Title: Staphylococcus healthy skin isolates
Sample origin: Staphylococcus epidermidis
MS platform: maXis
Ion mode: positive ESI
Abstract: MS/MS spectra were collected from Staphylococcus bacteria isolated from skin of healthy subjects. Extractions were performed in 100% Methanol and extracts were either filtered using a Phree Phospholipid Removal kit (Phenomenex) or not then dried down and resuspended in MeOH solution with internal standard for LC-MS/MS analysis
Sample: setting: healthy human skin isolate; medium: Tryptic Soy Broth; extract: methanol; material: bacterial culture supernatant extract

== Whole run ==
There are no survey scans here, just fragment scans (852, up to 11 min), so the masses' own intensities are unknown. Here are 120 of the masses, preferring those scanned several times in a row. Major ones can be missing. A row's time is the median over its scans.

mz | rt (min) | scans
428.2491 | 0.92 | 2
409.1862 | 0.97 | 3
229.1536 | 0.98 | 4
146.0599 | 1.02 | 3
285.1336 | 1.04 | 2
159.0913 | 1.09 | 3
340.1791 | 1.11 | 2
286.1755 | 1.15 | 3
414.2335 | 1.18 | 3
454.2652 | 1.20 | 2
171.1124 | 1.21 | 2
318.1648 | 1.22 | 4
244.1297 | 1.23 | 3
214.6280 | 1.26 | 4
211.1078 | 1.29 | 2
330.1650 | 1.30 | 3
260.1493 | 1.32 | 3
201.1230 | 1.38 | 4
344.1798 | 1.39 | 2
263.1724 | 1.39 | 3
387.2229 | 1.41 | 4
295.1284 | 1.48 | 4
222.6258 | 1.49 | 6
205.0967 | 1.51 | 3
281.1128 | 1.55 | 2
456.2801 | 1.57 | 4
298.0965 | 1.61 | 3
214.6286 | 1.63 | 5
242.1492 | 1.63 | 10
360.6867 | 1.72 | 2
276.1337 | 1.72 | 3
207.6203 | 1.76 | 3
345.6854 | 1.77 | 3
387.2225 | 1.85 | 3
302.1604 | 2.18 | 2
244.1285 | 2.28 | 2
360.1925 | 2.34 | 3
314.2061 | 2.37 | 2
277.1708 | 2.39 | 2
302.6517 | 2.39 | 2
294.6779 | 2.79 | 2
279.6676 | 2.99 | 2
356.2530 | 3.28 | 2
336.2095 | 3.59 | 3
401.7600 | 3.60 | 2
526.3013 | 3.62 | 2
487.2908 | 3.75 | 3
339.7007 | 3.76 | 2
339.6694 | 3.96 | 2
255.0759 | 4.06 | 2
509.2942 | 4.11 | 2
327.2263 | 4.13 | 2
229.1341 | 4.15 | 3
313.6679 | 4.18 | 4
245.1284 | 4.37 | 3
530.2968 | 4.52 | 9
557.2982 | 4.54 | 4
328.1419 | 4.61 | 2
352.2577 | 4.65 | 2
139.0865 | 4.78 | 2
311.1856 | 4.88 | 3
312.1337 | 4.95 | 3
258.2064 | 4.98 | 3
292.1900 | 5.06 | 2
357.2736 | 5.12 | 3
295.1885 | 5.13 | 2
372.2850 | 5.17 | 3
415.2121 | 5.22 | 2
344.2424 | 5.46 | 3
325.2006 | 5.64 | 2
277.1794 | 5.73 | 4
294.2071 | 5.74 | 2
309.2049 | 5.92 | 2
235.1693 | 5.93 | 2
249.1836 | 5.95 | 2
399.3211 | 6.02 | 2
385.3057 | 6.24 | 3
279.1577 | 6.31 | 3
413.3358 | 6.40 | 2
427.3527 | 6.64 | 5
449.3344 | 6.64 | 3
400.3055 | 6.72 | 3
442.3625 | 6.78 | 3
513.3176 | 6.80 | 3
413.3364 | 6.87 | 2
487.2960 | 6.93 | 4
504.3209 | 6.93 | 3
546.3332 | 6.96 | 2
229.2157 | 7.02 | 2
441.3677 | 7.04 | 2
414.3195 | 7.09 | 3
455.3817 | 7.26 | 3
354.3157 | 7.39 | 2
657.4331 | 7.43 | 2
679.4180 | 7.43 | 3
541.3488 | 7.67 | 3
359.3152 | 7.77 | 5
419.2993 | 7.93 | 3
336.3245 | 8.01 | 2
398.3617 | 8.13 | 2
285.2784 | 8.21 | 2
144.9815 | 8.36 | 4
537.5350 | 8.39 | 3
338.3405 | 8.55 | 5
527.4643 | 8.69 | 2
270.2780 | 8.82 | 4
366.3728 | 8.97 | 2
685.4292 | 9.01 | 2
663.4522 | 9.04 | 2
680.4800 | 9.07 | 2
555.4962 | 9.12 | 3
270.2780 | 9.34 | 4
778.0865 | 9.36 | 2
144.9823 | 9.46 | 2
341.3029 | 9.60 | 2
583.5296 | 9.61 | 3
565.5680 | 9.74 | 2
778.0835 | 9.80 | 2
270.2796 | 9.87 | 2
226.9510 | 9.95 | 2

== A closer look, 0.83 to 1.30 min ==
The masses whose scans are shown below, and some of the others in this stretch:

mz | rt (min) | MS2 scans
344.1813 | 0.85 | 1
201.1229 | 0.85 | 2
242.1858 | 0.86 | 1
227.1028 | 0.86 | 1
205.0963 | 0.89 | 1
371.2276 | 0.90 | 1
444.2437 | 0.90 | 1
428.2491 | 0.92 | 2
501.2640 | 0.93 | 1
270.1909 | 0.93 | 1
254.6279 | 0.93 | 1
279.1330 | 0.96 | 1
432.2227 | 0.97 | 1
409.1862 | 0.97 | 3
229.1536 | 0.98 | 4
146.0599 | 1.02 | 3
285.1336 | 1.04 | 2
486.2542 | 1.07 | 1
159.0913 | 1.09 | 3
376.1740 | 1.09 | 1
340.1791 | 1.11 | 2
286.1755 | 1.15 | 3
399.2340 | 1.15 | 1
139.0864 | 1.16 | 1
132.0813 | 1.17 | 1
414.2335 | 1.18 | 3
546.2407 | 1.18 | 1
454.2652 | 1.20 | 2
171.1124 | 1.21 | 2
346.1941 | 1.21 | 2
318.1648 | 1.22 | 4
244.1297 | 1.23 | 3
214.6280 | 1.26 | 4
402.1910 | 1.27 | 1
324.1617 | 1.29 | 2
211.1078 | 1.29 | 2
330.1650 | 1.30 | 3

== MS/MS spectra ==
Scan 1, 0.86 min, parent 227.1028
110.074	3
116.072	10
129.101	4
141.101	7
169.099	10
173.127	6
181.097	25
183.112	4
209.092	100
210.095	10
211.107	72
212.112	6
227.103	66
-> Best ion formula, uncertain: C10H15N2O4+. Possibly formed in the source. Estimated probability 0.66.
Assigned peaks:
m/z 116.072 C5H10NO2+
m/z 141.101 C7H13N2O+ loss of C3H2O3
m/z 181.097 C9H13N2O2+ loss of CH2O2
m/z 209.092 C10H13N2O3+ loss of H2O
m/z 227.103 C10H15N2O4+ precursor

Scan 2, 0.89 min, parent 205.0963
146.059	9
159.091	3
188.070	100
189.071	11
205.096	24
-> C11H12N2O2, seen as [M+H]+. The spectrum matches Tryptophan, NC(Cc1c[nH]c2ccccc12)C(=O)O (MSI level 2). Ambiguous: O=C(O)CNCc1c[nH]c2ccccc12 fits too. Class: Organoheterocyclic compounds / Indoles and derivatives.
Assigned peaks:
m/z 146.059 C9H8NO+ loss of C2H5NO
m/z 159.091 C10H11N2+ loss of CH2O2
m/z 188.070 C11H10NO2+ loss of NH3
m/z 205.096 C11H13N2O2+ precursor

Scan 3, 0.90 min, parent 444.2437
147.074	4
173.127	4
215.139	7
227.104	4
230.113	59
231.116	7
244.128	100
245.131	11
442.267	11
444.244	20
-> C19H34N5O7+; most likely C19H33N5O7 as [M+H]+. No structure assigned. Estimated probability 0.96.
Assigned peaks:
m/z 215.139 C10H19N2O3+
m/z 230.113 C9H16N3O4+
m/z 244.128 C10H18N3O4+
m/z 444.244 C19H34N5O7+ precursor
Structure candidates for C19H33N5O7 [M+H]+, most likely first:
0.09 CCC(C)C(NC(=O)C(N)CO)C(=O)N1CCCC1C(=O)NC(CCC(N)=O)C(=O)O (in silico)
0.06 CC(C)CC(NC(=O)C(N)CO)C(=O)N1CCCC1C(=O)NC(CCC(N)=O)C(=O)O (in silico)
0.85 other

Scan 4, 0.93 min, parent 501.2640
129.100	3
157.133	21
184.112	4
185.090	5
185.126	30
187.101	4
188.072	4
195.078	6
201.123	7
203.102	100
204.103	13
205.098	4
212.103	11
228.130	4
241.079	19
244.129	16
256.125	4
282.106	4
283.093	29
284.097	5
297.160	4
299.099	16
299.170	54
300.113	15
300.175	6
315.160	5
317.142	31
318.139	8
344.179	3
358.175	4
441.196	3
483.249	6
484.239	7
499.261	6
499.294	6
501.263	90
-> C21H37N6O8+; most likely C21H36N6O8 as [M+H]+. No structure assigned. Estimated probability 0.95.
Assigned peaks:
m/z 157.133 C8H17N2O+
m/z 201.123 C9H17N2O3+
m/z 205.098 C11H13N2O2+
m/z 212.103 C9H14N3O3+
m/z 228.130 C5H18N5O5+
m/z 244.129 C10H18N3O4+
m/z 283.093 C12H15N2O6+
m/z 299.099 C11H15N4O6+
m/z 300.113 C7H18N5O8+
m/z 318.139 C11H20N5O6+
m/z 484.239 C21H34N5O8+ loss of NH3
m/z 501.263 C21H37N6O8+ precursor

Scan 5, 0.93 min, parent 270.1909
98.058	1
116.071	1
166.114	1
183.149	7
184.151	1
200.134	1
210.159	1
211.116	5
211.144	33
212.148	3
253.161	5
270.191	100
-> C12H24N5O2+; most likely C12H23N5O2 as [M+H]+. No structure assigned. Estimated probability 0.93.
Assigned peaks:
m/z 116.071 C5H10NO2+
m/z 183.149 C10H19N2O+ loss of C2H5N3O
m/z 211.144 C11H19N2O2+ loss of CH5N3
m/z 270.191 C12H24N5O2+ precursor
Structure candidates for C12H23N5O2 [M+H]+, most likely first:
0.36 cyclo(L-Leu-Arg), CC(C)CC1NC(=O)C(CCCNC(=N)N)NC1=O
0.08 CCC(C)C1NC(=O)C(CCCNC(=N)N)NC1=O (in silico)
0.56 other

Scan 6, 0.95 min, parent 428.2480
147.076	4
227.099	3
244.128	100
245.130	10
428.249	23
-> C19H34N5O6+; most likely C19H33N5O6 as [M+H]+. No structure assigned. Estimated probability 0.99. Likely class: Polypeptides.
Assigned peaks:
m/z 244.128 C10H18N3O4+
Structure candidates for C19H33N5O6 [M+H]+, most likely first:
0.14 CCC(C)C(NC(=O)C(C)N)C(=O)N1CCCC1C(=O)NC(CCC(N)=O)C(=O)O (in silico)
0.09 CC(C)CC(NC(=O)C(C)N)C(=O)N1CCCC1C(=O)NC(CCC(N)=O)C(=O)O (in silico)
0.77 other

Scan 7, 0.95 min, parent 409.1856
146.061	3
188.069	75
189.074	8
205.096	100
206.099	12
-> Comes out with scan 2, and together they fit one molecule, C11H12N2O2, as [M+H]+ there and [2M+H]+ here. That would make the ion C22H25N4O4+.
Assigned peaks:
m/z 188.069 C11H10NO2+
m/z 205.096 C11H13N2O2+

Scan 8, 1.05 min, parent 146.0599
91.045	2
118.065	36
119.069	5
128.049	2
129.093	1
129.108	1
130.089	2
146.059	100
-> Ion formula C9H8NO+; adduct and structure open. Estimated probability 1.00.
Assigned peaks:
m/z 118.065 C8H8N+ loss of CO
m/z 128.049 C9H6N+ loss of H2O
m/z 146.059 C9H8NO+ precursor

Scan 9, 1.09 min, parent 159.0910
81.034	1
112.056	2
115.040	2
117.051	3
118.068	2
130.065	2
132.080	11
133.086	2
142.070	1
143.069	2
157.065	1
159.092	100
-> C10H11N2+; most likely C10H10N2 as [M+H]+. No structure assigned. Estimated probability 0.95.
Assigned peaks:
m/z 130.065 C9H8N+ loss of CH3N
m/z 132.080 C9H10N+ loss of HCN
m/z 159.092 C10H11N2+ precursor

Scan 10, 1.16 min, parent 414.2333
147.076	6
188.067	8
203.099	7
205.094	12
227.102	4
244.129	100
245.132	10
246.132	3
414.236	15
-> C18H32N5O6+; most likely C18H31N5O6 as [M+H]+. No structure assigned. Estimated probability 0.97. Likely class: Polypeptides.
Assigned peaks:
m/z 147.076 C5H11N2O3+
m/z 188.067 C6H10N3O4+
m/z 205.094 C6H13N4O4+
m/z 244.129 C10H18N3O4+
m/z 414.236 C18H32N5O6+ precursor
Structure candidates for C18H31N5O6 [M+H]+, most likely first:
0.06 CC(N)C(=O)NC(C(=O)N1CCCC1C(=O)NC(CCC(N)=O)C(=O)O)C(C)C (in silico)
0.06 CCC(C)C(NC(=O)CN)C(=O)N1CCCC1C(=O)NC(CCC(N)=O)C(=O)O (in silico)
0.04 CC(C)CC(NC(=O)CN)C(=O)N1CCCC1C(=O)NC(CCC(N)=O)C(=O)O (in silico)
0.84 other

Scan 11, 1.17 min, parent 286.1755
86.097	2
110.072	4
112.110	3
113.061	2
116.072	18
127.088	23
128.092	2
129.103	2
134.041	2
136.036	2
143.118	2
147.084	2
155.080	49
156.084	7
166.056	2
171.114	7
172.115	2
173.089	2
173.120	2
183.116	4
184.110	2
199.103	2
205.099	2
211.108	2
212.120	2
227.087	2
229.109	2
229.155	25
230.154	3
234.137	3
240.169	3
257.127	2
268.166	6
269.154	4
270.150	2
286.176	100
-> C13H24N3O4+; most likely C13H23N3O4 as [M+H]+. No structure assigned. Estimated probability 0.94.
Assigned peaks:
m/z 86.097 C5H12N+
m/z 110.072 C5H8N3+
m/z 112.110 C7H14N+
m/z 116.072 C5H10NO2+
m/z 127.088 C6H11N2O+
m/z 129.103 C6H13N2O+
m/z 143.118 C7H15N2O+
m/z 155.080 C7H11N2O2+
m/z 171.114 C8H15N2O2+
m/z 205.099 C11H13N2O2+
m/z 211.108 C10H15N2O3+ loss of C3H9NO
m/z 229.155 C11H21N2O3+ loss of C2H3NO
m/z 240.169 C12H22N3O2+ loss of CH2O2
m/z 268.166 C13H22N3O3+ loss of H2O
m/z 286.176 C13H24N3O4+ precursor
Structure candidates for C13H23N3O4 [M+H]+, most likely first:
0.20 Gly-Pro-Ile, CCC(C)C(NC(=O)C1CCCN1C(=O)CN)C(=O)O
0.17 Gly-Pro-Leu, CC(C)CC(NC(=O)C1CCCN1C(=O)CN)C(=O)O
0.63 other

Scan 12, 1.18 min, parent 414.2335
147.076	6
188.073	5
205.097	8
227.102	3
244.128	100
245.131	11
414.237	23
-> C18H32N5O6+; most likely C18H31N5O6 as [M+H]+. No structure assigned. Estimated probability 0.97. Likely class: Polypeptides.
Assigned peaks:
m/z 147.076 C5H11N2O3+
m/z 205.097 C11H13N2O2+
m/z 414.237 C18H32N5O6+ precursor
Structure candidates for C18H31N5O6 [M+H]+, most likely first:
0.06 CC(N)C(=O)NC(C(=O)N1CCCC1C(=O)NC(CCC(N)=O)C(=O)O)C(C)C (in silico)
0.06 CCC(C)C(NC(=O)CN)C(=O)N1CCCC1C(=O)NC(CCC(N)=O)C(=O)O (in silico)
0.04 CC(C)CC(NC(=O)CN)C(=O)N1CCCC1C(=O)NC(CCC(N)=O)C(=O)O (in silico)
0.84 other

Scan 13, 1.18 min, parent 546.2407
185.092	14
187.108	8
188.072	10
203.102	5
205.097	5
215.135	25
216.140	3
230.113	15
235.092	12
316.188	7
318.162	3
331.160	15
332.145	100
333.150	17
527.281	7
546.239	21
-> C22H36N5O11+; most likely C22H35N5O11 as [M+H]+. No structure assigned. Estimated probability 0.96. Likely class: Polypeptides.
Assigned peaks:
m/z 185.092 C8H13N2O3+
m/z 187.108 C8H15N2O3+
m/z 188.072 C11H10NO2+
m/z 203.102 C8H15N2O4+
m/z 205.097 C11H13N2O2+
m/z 230.113 C9H16N3O4+
m/z 235.092 C8H15N2O6+
m/z 546.239 C22H36N5O11+ precursor
Structure candidates for C22H35N5O11 [M+H]+, most likely first:
0.11 CC(C)C(NC(=O)C(N)CC(=O)O)C(=O)N1CCCC1C(=O)NC(CO)C(=O)NC(CCC(=O)O)C(=O)O (in silico)
0.04 CC(C)C(N)C(=O)NC(CC(=O)O)C(=O)N1CCCC1C(=O)NC(CO)C(=O)NC(CCC(=O)O)C(=O)O (in silico)
0.85 other

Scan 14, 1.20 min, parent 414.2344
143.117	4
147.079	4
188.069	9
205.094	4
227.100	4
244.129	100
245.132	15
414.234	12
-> C18H32N5O6+; most likely C18H31N5O6 as [M+H]+. No structure assigned. Estimated probability 0.97. Likely class: Polypeptides.
Assigned peaks:
m/z 143.117 C7H15N2O+
m/z 244.129 C10H18N3O4+
m/z 414.234 C18H32N5O6+ precursor
Structure candidates for C18H31N5O6 [M+H]+, most likely first:
0.06 CC(N)C(=O)NC(C(=O)N1CCCC1C(=O)NC(CCC(N)=O)C(=O)O)C(C)C (in silico)
0.06 CCC(C)C(NC(=O)CN)C(=O)N1CCCC1C(=O)NC(CCC(N)=O)C(=O)O (in silico)
0.04 CC(C)CC(NC(=O)CN)C(=O)N1CCCC1C(=O)NC(CCC(N)=O)C(=O)O (in silico)
0.84 other

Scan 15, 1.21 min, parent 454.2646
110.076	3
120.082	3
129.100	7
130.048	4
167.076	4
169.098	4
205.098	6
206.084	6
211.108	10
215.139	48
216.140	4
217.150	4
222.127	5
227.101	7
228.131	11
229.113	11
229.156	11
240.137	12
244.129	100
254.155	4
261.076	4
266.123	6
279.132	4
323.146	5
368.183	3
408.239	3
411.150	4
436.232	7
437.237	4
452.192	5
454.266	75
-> No annotation.

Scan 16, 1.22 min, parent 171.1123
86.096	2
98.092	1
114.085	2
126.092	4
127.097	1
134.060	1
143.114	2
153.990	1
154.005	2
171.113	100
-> Ion formula C8H15N2O2+; adduct and structure open. Possibly formed in the source. Estimated probability 0.92.
Assigned peaks:
m/z 86.096 C5H12N+ loss of C3H3NO2
m/z 126.092 C7H12NO+ loss of CH3NO
m/z 171.113 C8H15N2O2+ precursor

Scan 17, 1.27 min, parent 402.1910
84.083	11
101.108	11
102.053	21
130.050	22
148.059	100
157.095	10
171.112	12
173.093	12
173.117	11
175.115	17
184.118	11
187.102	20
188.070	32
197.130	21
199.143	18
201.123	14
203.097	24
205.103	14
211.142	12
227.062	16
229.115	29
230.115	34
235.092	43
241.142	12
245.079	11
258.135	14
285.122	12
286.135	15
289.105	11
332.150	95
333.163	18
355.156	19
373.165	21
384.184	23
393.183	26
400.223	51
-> Losses from the precursor: H2O to 384.184. By mass alone: 101.108 C5H13N2+.

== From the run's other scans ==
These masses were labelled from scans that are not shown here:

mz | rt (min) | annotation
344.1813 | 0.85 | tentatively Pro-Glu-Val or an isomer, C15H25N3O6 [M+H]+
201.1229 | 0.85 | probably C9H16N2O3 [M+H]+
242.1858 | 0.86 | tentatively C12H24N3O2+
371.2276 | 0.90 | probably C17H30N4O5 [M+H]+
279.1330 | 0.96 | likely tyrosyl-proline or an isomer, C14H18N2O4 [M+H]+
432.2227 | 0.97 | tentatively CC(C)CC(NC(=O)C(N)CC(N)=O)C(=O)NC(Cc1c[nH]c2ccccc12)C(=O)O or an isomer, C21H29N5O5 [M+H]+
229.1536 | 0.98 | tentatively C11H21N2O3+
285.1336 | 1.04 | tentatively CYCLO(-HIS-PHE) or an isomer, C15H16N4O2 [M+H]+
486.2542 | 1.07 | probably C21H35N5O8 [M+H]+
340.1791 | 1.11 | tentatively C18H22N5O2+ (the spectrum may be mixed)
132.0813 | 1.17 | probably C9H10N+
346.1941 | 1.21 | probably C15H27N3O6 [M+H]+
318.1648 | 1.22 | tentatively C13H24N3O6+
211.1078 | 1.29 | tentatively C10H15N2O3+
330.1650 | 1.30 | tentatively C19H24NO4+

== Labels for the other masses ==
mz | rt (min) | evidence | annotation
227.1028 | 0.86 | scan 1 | tentatively C10H15N2O4+
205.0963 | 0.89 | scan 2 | putatively Tryptophan or an isomer, C11H12N2O2 [M+H]+
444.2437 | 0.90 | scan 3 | probably C19H33N5O7 [M+H]+
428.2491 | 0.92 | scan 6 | probably C19H33N5O6 [M+H]+
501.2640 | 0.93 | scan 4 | probably C21H36N6O8 [M+H]+
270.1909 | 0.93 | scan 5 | probably C12H23N5O2 [M+H]+
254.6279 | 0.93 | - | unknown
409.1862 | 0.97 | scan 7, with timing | probably [2M+H]+ of the molecule that gives 205.0963 (putatively Tryptophan or an isomer)
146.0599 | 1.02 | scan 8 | C9H8NO+
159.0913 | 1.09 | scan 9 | probably C10H10N2 [M+H]+
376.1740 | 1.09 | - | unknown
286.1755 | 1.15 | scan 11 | probably C13H23N3O4 [M+H]+
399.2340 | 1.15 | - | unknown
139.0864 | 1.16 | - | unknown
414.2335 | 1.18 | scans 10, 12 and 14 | probably C18H31N5O6 [M+H]+
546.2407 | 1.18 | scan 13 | probably C22H35N5O11 [M+H]+
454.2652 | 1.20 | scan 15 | unknown
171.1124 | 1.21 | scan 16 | C8H15N2O2+
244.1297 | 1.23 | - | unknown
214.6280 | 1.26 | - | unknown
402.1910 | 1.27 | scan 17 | unknown
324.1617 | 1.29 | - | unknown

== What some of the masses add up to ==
- At 0.89 min, 2 masses probably come from one molecule, putatively Tryptophan or an isomer (C11H12N2O2): 205.0963 [M+H]+ and 409.1862 [2M+H]+.